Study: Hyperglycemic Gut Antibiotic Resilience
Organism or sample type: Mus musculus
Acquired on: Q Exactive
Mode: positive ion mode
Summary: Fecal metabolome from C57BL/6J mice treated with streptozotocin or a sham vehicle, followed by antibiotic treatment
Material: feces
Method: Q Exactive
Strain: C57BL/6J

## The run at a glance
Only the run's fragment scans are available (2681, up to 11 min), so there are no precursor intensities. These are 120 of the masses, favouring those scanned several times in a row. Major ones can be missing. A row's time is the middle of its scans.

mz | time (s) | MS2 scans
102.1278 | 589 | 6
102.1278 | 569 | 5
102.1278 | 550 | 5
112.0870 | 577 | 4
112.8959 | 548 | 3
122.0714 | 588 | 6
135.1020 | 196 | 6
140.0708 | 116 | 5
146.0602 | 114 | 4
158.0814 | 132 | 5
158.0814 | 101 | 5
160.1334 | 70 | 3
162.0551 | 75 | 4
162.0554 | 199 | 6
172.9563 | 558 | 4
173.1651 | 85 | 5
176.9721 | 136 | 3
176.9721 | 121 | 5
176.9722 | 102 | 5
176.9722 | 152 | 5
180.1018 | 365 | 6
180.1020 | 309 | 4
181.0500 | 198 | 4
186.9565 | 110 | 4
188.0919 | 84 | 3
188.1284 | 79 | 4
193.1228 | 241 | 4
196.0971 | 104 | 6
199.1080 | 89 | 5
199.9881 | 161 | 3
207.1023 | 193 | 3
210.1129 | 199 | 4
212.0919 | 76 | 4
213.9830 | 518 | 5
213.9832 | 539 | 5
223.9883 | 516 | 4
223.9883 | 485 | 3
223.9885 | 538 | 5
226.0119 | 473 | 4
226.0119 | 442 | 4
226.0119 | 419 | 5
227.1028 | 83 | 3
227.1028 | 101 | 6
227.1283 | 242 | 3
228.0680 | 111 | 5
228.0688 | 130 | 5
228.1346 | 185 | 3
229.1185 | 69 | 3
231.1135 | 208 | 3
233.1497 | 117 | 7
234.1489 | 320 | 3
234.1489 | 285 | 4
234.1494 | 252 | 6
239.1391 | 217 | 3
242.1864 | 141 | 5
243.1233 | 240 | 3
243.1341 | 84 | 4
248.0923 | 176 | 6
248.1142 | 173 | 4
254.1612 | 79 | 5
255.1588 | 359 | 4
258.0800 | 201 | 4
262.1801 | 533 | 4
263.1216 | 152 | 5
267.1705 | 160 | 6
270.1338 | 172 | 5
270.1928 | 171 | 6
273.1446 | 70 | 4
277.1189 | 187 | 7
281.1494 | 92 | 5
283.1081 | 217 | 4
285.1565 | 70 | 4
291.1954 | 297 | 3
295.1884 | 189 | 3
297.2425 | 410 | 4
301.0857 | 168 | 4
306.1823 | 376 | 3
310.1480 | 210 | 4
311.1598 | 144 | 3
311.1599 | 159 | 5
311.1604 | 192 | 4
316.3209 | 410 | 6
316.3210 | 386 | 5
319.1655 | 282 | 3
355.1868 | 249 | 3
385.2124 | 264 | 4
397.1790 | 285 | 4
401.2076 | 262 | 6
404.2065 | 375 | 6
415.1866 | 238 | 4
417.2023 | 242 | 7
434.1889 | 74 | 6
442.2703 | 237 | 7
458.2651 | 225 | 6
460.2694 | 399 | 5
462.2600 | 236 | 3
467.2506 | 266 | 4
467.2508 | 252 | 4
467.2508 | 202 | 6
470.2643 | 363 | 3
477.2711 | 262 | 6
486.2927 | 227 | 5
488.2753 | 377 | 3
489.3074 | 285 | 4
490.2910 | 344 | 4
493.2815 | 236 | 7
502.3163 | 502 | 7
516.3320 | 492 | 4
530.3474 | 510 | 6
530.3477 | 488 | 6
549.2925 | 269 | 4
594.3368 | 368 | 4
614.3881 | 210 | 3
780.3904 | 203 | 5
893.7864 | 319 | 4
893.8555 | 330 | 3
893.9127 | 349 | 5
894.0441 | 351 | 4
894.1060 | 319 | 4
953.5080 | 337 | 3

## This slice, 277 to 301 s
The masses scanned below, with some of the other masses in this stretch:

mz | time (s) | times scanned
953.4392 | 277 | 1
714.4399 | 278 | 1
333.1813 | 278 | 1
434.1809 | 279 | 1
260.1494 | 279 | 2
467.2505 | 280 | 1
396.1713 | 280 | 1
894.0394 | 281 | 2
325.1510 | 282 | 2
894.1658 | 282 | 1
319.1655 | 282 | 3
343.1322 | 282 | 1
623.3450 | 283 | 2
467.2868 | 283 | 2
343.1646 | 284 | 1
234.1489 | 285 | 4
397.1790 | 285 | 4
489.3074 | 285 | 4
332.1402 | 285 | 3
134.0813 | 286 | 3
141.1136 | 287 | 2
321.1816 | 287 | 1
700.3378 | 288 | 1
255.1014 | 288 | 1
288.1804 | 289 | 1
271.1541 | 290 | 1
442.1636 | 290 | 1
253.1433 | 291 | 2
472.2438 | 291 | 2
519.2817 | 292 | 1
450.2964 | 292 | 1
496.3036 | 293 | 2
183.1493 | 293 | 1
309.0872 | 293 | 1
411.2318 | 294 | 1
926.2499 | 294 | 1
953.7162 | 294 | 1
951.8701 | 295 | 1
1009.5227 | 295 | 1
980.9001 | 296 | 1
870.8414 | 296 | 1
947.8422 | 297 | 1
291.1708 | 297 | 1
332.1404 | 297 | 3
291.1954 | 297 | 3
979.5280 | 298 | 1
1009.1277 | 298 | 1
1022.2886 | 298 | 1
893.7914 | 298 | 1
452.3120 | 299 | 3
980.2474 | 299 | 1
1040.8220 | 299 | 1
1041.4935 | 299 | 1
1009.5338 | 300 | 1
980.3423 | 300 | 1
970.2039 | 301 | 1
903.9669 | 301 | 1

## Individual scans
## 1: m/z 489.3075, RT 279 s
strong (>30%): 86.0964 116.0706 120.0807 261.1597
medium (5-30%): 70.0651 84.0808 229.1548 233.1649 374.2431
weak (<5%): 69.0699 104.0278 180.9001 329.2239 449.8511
Ion C26H41N4O5+, likely [M+H]+ of C26H40N4O5; structure open. Estimated probability 1.00. Class: Polypeptides.
Peak assignments:
- 70.0651: C4H8N+
- 84.0808: C5H10N+
- 86.0964: C5H12N+
- 116.0706: C5H10NO2+
- 120.0807: C8H10N+
- 229.1548: C11H21N2O3+
- 233.1649: C14H21N2O+
- 261.1597: C15H21N2O2+
- 374.2431: C21H32N3O3+
Ranked candidates for C26H40N4O5 [M+H]+:
- CCC(C)C(N)C(=O)NC(Cc1ccccc1)C(=O)NC(C(=O)N1CCCC1C(=O)O)C(C)CC (in silico) 9%
- CCC(C)C(N)C(=O)NC(Cc1ccccc1)C(=O)NC(CC(C)C)C(=O)N1CCCC1C(=O)O (in silico) 3%
- CCC(C)C(NC(=O)C(Cc1ccccc1)NC(=O)C(N)CC(C)C)C(=O)N1CCCC1C(=O)O (in silico) 3%
- not listed 85%

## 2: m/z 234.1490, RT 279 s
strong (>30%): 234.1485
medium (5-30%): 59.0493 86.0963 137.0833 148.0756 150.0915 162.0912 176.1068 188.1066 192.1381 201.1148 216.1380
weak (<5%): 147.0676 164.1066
Ion formula C14H20NO2+; adduct and structure open. Estimated probability 0.97.
Peak assignments:
- 59.0493: C3H7O+
- 86.0963: C5H12N+
- 137.0833: C8H11NO+•
- 147.0676: C9H9NO+•
- 148.0756: C9H10NO+ loss of C5H10O
- 150.0915: C9H12NO+ loss of C5H8O
- 162.0912: C10H12NO+ loss of C4H8O
- 164.1066: C10H14NO+ loss of C4H6O
- 176.1068: C11H14NO+ loss of C3H6O
- 188.1066: C12H14NO+ loss of C2H6O
- 192.1381: C12H18NO+ loss of C2H2O
- 201.1148: C13H15NO+•
- 216.1380: C14H18NO+ loss of H2O
- 234.1485: C14H20NO2+ precursor

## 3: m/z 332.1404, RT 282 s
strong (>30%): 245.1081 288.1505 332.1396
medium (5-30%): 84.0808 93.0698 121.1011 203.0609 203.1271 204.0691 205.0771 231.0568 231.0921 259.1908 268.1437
Ion C17H19FN3O3+, likely [M+H]+ of C17H18FN3O3; structure open. Estimated probability 1.00. Class: Quinolines and derivatives.
Peak assignments:
- 84.0808: C5H10N+
- 93.0698: C7H9+
- 121.1011: C9H13+
- 205.0771: C11H10FN2O+
- 231.0568: C12H8FN2O2+
- 268.1437: C16H18N3O+ loss of CHFO2
- 288.1505: C16H19FN3O+ loss of CO2
- 332.1396: C17H19FN3O3+ precursor

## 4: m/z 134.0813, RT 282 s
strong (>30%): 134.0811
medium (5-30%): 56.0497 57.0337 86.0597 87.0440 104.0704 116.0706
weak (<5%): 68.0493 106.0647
Ion C5H12NO3+, likely [M+H]+ of C5H11NO3; structure open. Estimated probability 0.95.
Peak assignments:
- 56.0497: C3H6N+ loss of C2H6O3
- 57.0337: C3H5O+ loss of C2H7NO2
- 68.0493: C4H6N+
- 86.0597: C4H8NO+ loss of CH4O2
- 87.0440: C4H7O2+ loss of CH5NO
- 104.0704: C4H10NO2+ loss of CH2O
- 116.0706: C5H10NO2+ loss of H2O
- 134.0811: C5H12NO3+ precursor
Ranked candidates for C5H11NO3 [M+H]+:
- [4-(hydroxymethyl)-1,3-oxazolidin-4-yl]methanol, OCC1(CO)COCN1 30%
- 6-amino-1,3-dioxepan-5-ol, NC1COCOCC1O 5%
- not listed 65%

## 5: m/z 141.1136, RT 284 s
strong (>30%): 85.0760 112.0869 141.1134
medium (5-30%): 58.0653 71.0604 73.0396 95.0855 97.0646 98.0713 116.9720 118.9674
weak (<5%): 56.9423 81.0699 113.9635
[M+H]+ of C6H12N4. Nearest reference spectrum Methenamine, C1N2CN3CN1CN(C2)C3; the fit is partial, so an isomer is as likely. Belongs to Organoheterocyclic compounds > Triazinanes.
Peak assignments:
- 58.0653: C3H8N+ loss of C3H5N3
- 71.0604: C3H7N2+ loss of C3H6N2
- 85.0760: C4H9N2+ loss of C2H4N2
- 98.0713: C4H8N3+ loss of C2H5N
- 112.0869: C5H10N3+ loss of CH3N
- 141.1134: C6H13N4+ precursor

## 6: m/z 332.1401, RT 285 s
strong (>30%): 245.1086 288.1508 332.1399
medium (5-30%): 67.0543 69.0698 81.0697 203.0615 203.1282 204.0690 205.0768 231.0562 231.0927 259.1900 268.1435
Ion C17H19FN3O3+, likely [M+H]+ of C17H18FN3O3; structure open. Estimated probability 0.99. Class: Quinolines and derivatives.
Peak assignments:
- 67.0543: C5H7+
- 69.0698: C5H9+
- 81.0697: C6H9+
- 203.0615: C11H8FN2O+
- 231.0562: C12H8FN2O2+
- 245.1086: C14H14FN2O+ loss of C3H5NO2
- 268.1435: C16H18N3O+ loss of CHFO2
- 288.1508: C16H19FN3O+ loss of CO2
- 332.1399: C17H19FN3O3+ precursor

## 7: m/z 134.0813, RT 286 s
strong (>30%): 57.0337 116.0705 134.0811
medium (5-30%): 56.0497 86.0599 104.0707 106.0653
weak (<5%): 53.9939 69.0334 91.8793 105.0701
Ion C5H12NO3+, likely [M+H]+ of C5H11NO3; structure open. Estimated probability 0.94.
Peak assignments:
- 56.0497: C3H6N+ loss of C2H6O3
- 57.0337: C3H5O+ loss of C2H7NO2
- 69.0334: C4H5O+
- 86.0599: C4H8NO+ loss of CH4O2
- 104.0707: C4H10NO2+ loss of CH2O
- 116.0705: C5H10NO2+ loss of H2O
- 134.0811: C5H12NO3+ precursor
Ranked candidates for C5H11NO3 [M+H]+:
- [4-(hydroxymethyl)-1,3-oxazolidin-4-yl]methanol, OCC1(CO)COCN1 30%
- 6-amino-1,3-dioxepan-5-ol, NC1COCOCC1O 5%
- not listed 65%

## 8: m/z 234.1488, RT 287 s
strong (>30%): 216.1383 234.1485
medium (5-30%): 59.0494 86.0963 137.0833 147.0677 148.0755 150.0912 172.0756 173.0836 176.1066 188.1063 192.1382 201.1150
Ion formula C14H20NO2+; adduct and structure open. Estimated probability 0.93.
Peak assignments:
- 59.0494: C3H7O+
- 86.0963: C5H12N+
- 137.0833: C8H11NO+•
- 147.0677: C9H9NO+•
- 148.0755: C9H10NO+ loss of C5H10O
- 150.0912: C9H12NO+ loss of C5H8O
- 172.0756: C11H10NO+
- 173.0836: C11H11NO+•
- 176.1066: C11H14NO+ loss of C3H6O
- 188.1063: C12H14NO+ loss of C2H6O
- 192.1382: C12H18NO+ loss of C2H2O
- 201.1150: C13H15NO+•
- 216.1383: C14H18NO+ loss of H2O
- 234.1485: C14H20NO2+ precursor

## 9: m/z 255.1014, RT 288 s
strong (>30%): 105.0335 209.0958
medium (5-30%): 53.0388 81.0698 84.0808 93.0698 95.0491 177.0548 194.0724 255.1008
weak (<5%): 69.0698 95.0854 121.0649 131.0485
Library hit: Ketoprofen; C16H14O3; [M+H]+; CC(C(=O)O)c1cccc(C(=O)c2ccccc2)c1. Class: Benzenoids / Benzene and substituted derivatives.
Peak assignments:
- 53.0388: C4H5+
- 93.0698: C7H9+
- 95.0491: C6H7O+
- 105.0335: C7H5O+ benzoyl
- 121.0649: C8H9O+
- 131.0485: C9H7O+
- 177.0548: C10H9O3+ from *C(=O)c1cccc(C(C)C(=O)O)c1
- 194.0724: C14H10O+•
- 209.0958: C15H13O+ loss of CH2O2
- 255.1008: C16H15O3+ precursor

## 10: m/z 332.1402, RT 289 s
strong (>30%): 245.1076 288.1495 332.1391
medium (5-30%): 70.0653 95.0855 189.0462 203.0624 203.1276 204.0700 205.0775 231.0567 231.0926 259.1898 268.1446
Ion C17H19FN3O3+, likely [M+H]+ of C17H18FN3O3; structure open. Estimated probability 0.96. Class: Quinolines and derivatives.
Peak assignments:
- 70.0653: C4H8N+
- 95.0855: C7H11+
- 189.0462: C10H6FN2O+
- 203.0624: C11H8FN2O+
- 204.0700: C11H9FN2O+•
- 205.0775: C11H10FN2O+
- 231.0567: C12H8FN2O2+
- 288.1495: C16H19FN3O+ loss of CO2
- 332.1391: C17H19FN3O3+ precursor

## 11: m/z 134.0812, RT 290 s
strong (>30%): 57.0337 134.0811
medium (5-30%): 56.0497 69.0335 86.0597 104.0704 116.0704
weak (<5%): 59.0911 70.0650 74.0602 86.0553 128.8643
Ion C5H12NO3+, likely [M+H]+ of C5H11NO3; structure open. Estimated probability 0.87.
Peak assignments:
- 56.0497: C3H6N+ loss of C2H6O3
- 57.0337: C3H5O+ loss of C2H7NO2
- 69.0335: C4H5O+
- 70.0650: C4H8N+ loss of CH2O2 + H2O
- 74.0602: C3H8NO+ loss of C2H4O2
- 86.0597: C4H8NO+ loss of CH4O2
- 104.0704: C4H10NO2+ loss of CH2O
- 116.0704: C5H10NO2+ loss of H2O
- 134.0811: C5H12NO3+ precursor
Ranked candidates for C5H11NO3 [M+H]+:
- [4-(hydroxymethyl)-1,3-oxazolidin-4-yl]methanol, OCC1(CO)COCN1 14%
- not listed 86%

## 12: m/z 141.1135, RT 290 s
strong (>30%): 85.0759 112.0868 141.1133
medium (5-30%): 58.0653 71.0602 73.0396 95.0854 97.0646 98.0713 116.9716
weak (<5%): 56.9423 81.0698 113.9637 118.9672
Tentative: Methenamine (C6H12N4, [M+H]+), C1N2CN3CN1CN(C2)C3, or a close isomer. Compound class: Triazinanes.
Peak assignments:
- 58.0653: C3H8N+ loss of C3H5N3
- 71.0602: C3H7N2+ loss of C3H6N2
- 85.0759: C4H9N2+ loss of C2H4N2
- 98.0713: C4H8N3+ loss of C2H5N
- 112.0868: C5H10N3+ loss of CH3N
- 141.1133: C6H13N4+ precursor

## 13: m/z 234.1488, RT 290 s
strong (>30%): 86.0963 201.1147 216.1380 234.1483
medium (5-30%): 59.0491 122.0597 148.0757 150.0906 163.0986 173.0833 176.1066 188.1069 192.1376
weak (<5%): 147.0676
Ion formula C14H20NO2+; adduct and structure open. Estimated probability 0.93.
Peak assignments:
- 59.0491: C3H7O+
- 86.0963: C5H12N+
- 122.0597: C7H8NO+
- 148.0757: C9H10NO+ loss of C5H10O
- 150.0906: C9H12NO+ loss of C5H8O
- 163.0986: C10H13NO+•
- 173.0833: C11H11NO+•
- 176.1066: C11H14NO+ loss of C3H6O
- 188.1069: C12H14NO+ loss of C2H6O
- 192.1376: C12H18NO+ loss of C2H2O
- 201.1147: C13H15NO+•
- 216.1380: C14H18NO+ loss of H2O
- 234.1483: C14H20NO2+ precursor

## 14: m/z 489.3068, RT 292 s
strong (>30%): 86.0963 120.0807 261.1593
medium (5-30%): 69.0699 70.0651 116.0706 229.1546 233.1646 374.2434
Ion C26H41N4O5+, likely [M+H]+ of C26H40N4O5; structure open. Estimated probability 1.00. Class: Polypeptides.
Peak assignments:
- 69.0699: C5H9+
- 70.0651: C4H8N+
- 86.0963: C5H12N+
- 116.0706: C5H10NO2+
- 120.0807: C8H10N+
- 229.1546: C11H21N2O3+
- 233.1646: C14H21N2O+
- 261.1593: C15H21N2O2+
- 374.2434: C21H32N3O3+
Ranked candidates for C26H40N4O5 [M+H]+:
- CCC(C)C(N)C(=O)NC(Cc1ccccc1)C(=O)NC(C(=O)N1CCCC1C(=O)O)C(C)CC (in silico) 9%
- CCC(C)C(N)C(=O)NC(Cc1ccccc1)C(=O)NC(CC(C)C)C(=O)N1CCCC1C(=O)O (in silico) 3%
- CCC(C)C(NC(=O)C(Cc1ccccc1)NC(=O)C(N)CC(C)C)C(=O)N1CCCC1C(=O)O (in silico) 3%
- not listed 85%

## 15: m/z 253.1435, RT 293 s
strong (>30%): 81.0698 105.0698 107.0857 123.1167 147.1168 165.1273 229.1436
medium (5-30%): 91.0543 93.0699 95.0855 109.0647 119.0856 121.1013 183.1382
Ion formula C14H21O4+; adduct and structure open. Estimated probability 0.99.
Peak assignments:
- 81.0698: C6H9+
- 91.0543: C7H7+
- 93.0699: C7H9+
- 95.0855: C7H11+
- 105.0698: C8H9+
- 107.0857: C8H11+
- 109.0647: C7H9O+
- 119.0856: C9H11+
- 121.1013: C9H13+
- 123.1167: C9H15+
- 147.1168: C11H15+
- 165.1273: C11H17O+ loss of C3H4O3
- 183.1382: C11H19O2+ loss of C3H2O2

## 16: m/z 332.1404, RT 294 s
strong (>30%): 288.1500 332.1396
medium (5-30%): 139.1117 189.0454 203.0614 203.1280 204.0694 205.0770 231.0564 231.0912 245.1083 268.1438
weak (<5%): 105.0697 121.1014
Ion C17H19FN3O3+, likely [M+H]+ of C17H18FN3O3; structure open. Estimated probability 0.98. Class: Quinolines and derivatives.
Peak assignments:
- 105.0697: C8H9+
- 139.1117: C9H15O+
- 189.0454: C10H6FN2O+
- 203.0614: C11H8FN2O+
- 204.0694: C11H9FN2O+•
- 205.0770: C11H10FN2O+
- 231.0564: C12H8FN2O2+
- 231.0912: C16H11N2+
- 268.1438: C16H18N3O+ loss of CHFO2
- 288.1500: C16H19FN3O+ loss of CO2
- 332.1396: C17H19FN3O3+ precursor

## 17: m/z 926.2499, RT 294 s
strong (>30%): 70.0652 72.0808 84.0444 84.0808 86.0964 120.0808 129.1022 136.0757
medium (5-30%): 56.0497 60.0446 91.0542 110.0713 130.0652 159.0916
Fragments with one fitting formula: 159.0916 C10H11N2+, 136.0757 C8H10NO+, 130.0652 C9H8N+, 129.1022 C6H13N2O+, 120.0808 C8H10N+, 110.0713 C5H8N3+, 91.0542 C7H7+, 86.0964 C5H12N+, 84.0808 C5H10N+, 84.0444 C4H6NO+, 72.0808 C4H10N+, 70.0652 C4H8N+, 60.0446 C2H6NO+, 56.0497 C3H6N+. Possible markers: 159.0916 (tryptophan immonium), 136.0757 (tyrosine immonium), 120.0808 (phenylalanine immonium).

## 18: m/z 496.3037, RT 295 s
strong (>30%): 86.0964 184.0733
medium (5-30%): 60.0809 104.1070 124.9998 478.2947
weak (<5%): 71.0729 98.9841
[M+H]+ of PC 15:0, C23H46NO8P. Estimated probability 0.95.
Peak assignments:
- 60.0809: C3H10N+
- 86.0964: C5H12N+
- 104.1070: C5H14NO+
- 124.9998: C2H6O4P+
- 184.0733: C5H15NO4P+
- 478.2947: C23H45NO7P+ loss of H2O

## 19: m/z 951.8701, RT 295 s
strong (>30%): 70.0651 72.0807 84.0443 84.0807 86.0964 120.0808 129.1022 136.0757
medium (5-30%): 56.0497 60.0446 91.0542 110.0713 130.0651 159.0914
Fragments with one fitting formula: 159.0914 C10H11N2+, 136.0757 C8H10NO+, 130.0651 C9H8N+, 129.1022 C6H13N2O+, 120.0808 C8H10N+, 110.0713 C5H8N3+, 91.0542 C7H7+, 86.0964 C5H12N+, 84.0807 C5H10N+, 84.0443 C4H6NO+, 72.0807 C4H10N+, 70.0651 C4H8N+, 60.0446 C2H6NO+, 56.0497 C3H6N+. Possible markers: 159.0914 (tryptophan immonium), 136.0757 (tyrosine immonium), 120.0808 (phenylalanine immonium).

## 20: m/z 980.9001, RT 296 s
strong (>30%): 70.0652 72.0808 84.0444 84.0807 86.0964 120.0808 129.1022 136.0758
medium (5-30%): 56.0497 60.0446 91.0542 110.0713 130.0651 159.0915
Fragments with one fitting formula: 159.0915 C10H11N2+, 136.0758 C8H10NO+, 130.0651 C9H8N+, 129.1022 C6H13N2O+, 120.0808 C8H10N+, 110.0713 C5H8N3+, 91.0542 C7H7+, 86.0964 C5H12N+, 84.0807 C5H10N+, 84.0444 C4H6NO+, 72.0808 C4H10N+, 70.0652 C4H8N+, 60.0446 C2H6NO+, 56.0497 C3H6N+. Possible markers: 159.0915 (tryptophan immonium), 136.0758 (tyrosine immonium), 120.0808 (phenylalanine immonium).

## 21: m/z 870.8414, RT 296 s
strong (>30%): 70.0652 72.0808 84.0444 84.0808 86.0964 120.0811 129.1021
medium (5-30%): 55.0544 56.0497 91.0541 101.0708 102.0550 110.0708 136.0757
Fragments with one fitting formula: 136.0757 C8H10NO+, 129.1021 C6H13N2O+, 120.0811 C8H10N+, 110.0708 C5H8N3+, 102.0550 C4H8NO2+, 101.0708 C4H9N2O+, 91.0541 C7H7+, 86.0964 C5H12N+, 84.0808 C5H10N+, 84.0444 C4H6NO+, 72.0808 C4H10N+, 70.0652 C4H8N+, 56.0497 C3H6N+, 55.0544 C4H7+. Possible markers: 136.0757 (tyrosine immonium), 120.0811 (phenylalanine immonium), 110.0708 (histidine immonium).

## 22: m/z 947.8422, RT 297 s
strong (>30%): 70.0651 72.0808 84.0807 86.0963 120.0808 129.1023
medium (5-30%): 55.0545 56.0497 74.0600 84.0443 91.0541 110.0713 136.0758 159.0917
Fragments with one fitting formula: 159.0917 C10H11N2+, 136.0758 C8H10NO+, 129.1023 C6H13N2O+, 120.0808 C8H10N+, 110.0713 C5H8N3+, 91.0541 C7H7+, 86.0963 C5H12N+, 84.0807 C5H10N+, 84.0443 C4H6NO+, 74.0600 C3H8NO+, 72.0808 C4H10N+, 70.0651 C4H8N+, 56.0497 C3H6N+, 55.0545 C4H7+. Possible markers: 136.0758 (tyrosine immonium), 120.0808 (phenylalanine immonium), 110.0713 (histidine immonium).

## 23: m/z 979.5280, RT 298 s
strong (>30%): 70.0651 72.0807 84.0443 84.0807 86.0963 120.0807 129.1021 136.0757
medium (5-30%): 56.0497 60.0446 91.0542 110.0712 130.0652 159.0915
Fragments with one fitting formula: 159.0915 C10H11N2+, 136.0757 C8H10NO+, 130.0652 C9H8N+, 129.1021 C6H13N2O+, 120.0807 C8H10N+, 110.0712 C5H8N3+, 91.0542 C7H7+, 86.0963 C5H12N+, 84.0807 C5H10N+, 84.0443 C4H6NO+, 72.0807 C4H10N+, 70.0651 C4H8N+, 60.0446 C2H6NO+, 56.0497 C3H6N+. Possible markers: 159.0915 (tryptophan immonium), 136.0757 (tyrosine immonium), 120.0807 (phenylalanine immonium).

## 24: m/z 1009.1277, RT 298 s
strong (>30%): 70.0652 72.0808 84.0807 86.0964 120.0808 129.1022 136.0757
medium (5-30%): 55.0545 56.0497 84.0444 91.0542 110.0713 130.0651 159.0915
Fragments with one fitting formula: 159.0915 C10H11N2+, 136.0757 C8H10NO+, 130.0651 C9H8N+, 129.1022 C6H13N2O+, 120.0808 C8H10N+, 110.0713 C5H8N3+, 91.0542 C7H7+, 86.0964 C5H12N+, 84.0807 C5H10N+, 84.0444 C4H6NO+, 72.0808 C4H10N+, 70.0652 C4H8N+, 56.0497 C3H6N+, 55.0545 C4H7+. Possible markers: 159.0915 (tryptophan immonium), 136.0757 (tyrosine immonium), 120.0808 (phenylalanine immonium).

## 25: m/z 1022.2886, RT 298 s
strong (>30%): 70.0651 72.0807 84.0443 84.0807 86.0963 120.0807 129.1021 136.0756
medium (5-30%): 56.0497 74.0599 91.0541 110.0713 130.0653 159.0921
Fragments with one fitting formula: 159.0921 C10H11N2+, 136.0756 C8H10NO+, 130.0653 C9H8N+, 129.1021 C6H13N2O+, 120.0807 C8H10N+, 110.0713 C5H8N3+, 91.0541 C7H7+, 86.0963 C5H12N+, 84.0807 C5H10N+, 84.0443 C4H6NO+, 74.0599 C3H8NO+, 72.0807 C4H10N+, 70.0651 C4H8N+, 56.0497 C3H6N+. Possible markers: 136.0756 (tyrosine immonium), 120.0807 (phenylalanine immonium), 110.0713 (histidine immonium).

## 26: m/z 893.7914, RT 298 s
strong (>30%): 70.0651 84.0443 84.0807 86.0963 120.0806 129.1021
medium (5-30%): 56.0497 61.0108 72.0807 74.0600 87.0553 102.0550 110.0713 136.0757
Fragments with one fitting formula: 136.0757 C8H10NO+, 129.1021 C6H13N2O+, 120.0806 C8H10N+, 110.0713 C5H8N3+, 102.0550 C4H8NO2+, 87.0553 C3H7N2O+, 86.0963 C5H12N+, 84.0807 C5H10N+, 84.0443 C4H6NO+, 74.0600 C3H8NO+, 72.0807 C4H10N+, 70.0651 C4H8N+, 56.0497 C3H6N+. Possible markers: 120.0806 (phenylalanine immonium), 110.0713 (histidine immonium), 86.0963 (leucine or isoleucine immonium).

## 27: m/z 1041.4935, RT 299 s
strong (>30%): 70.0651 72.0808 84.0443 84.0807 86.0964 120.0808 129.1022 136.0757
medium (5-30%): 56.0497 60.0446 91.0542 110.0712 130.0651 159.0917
Fragments with one fitting formula: 159.0917 C10H11N2+, 136.0757 C8H10NO+, 130.0651 C9H8N+, 129.1022 C6H13N2O+, 120.0808 C8H10N+, 110.0712 C5H8N3+, 91.0542 C7H7+, 86.0964 C5H12N+, 84.0807 C5H10N+, 84.0443 C4H6NO+, 72.0808 C4H10N+, 70.0651 C4H8N+, 60.0446 C2H6NO+, 56.0497 C3H6N+. Possible markers: 159.0917 (tryptophan immonium), 136.0757 (tyrosine immonium), 130.0651 (indole methylene).

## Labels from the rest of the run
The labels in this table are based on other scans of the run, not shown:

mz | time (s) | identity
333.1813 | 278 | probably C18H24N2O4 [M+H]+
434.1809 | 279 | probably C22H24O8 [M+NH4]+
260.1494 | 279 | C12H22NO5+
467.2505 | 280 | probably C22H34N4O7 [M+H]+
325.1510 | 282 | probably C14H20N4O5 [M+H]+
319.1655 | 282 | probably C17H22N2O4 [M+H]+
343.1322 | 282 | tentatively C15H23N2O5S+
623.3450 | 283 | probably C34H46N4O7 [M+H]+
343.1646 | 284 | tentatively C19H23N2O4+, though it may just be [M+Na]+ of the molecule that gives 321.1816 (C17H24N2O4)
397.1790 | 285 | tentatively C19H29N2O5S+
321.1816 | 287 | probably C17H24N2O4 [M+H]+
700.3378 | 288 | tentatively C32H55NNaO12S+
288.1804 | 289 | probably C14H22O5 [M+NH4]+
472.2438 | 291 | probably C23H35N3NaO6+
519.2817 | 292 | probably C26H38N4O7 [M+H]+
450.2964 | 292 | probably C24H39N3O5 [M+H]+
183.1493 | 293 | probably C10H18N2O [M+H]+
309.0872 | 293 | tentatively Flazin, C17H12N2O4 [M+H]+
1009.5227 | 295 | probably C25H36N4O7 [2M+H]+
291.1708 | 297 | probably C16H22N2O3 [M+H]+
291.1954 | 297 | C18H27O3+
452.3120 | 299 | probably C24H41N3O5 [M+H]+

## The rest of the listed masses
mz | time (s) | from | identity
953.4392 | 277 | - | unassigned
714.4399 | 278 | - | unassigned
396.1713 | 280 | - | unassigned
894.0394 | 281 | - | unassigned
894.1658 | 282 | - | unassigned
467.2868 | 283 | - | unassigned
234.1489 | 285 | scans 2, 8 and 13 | C14H20NO2+
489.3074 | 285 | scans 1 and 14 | probably C26H40N4O5 [M+H]+
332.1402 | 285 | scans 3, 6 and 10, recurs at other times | probably C17H18FN3O3 [M+H]+ (perhaps background, or a peak's tail)
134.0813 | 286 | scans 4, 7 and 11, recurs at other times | probably C5H11NO3 [M+H]+ (perhaps background, or a peak's tail)
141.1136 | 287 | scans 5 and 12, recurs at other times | tentatively Methenamine or an isomer, C6H12N4 [M+H]+, usually a lab contaminant (perhaps background, or a peak's tail)
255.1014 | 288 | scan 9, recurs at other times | putatively Ketoprofen, C16H14O3 [M+H]+ (perhaps background, or a peak's tail)
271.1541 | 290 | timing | probably [M+H]+ of the molecule that gives 288.1804 (C14H22O5)
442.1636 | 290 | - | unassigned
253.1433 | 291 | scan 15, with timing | probably [M+H-H2O]+ of the molecule that gives 288.1804 (C14H22O5)
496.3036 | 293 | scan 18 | PC 15:0, C23H46NO8P [M+H]+
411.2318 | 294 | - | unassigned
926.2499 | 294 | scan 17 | unassigned
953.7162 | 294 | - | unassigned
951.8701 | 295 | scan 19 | unassigned
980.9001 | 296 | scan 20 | unassigned
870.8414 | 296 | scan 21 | unassigned
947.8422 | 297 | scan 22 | unassigned
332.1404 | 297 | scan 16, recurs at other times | probably C17H18FN3O3 [M+H]+ (perhaps background, or a peak's tail)
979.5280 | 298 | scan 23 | unassigned
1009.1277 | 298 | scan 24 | unassigned
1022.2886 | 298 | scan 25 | unassigned
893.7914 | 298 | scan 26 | unassigned
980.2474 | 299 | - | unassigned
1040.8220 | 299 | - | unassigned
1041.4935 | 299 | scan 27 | unassigned
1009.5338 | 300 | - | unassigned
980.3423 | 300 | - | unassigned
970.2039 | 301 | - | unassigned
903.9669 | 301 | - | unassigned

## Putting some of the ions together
- At 289 s, 3 masses probably come from one molecule, C14H22O5: 288.1804 [M+NH4]+, 271.1541 [M+H]+ and 253.1433 [M+H-H2O]+.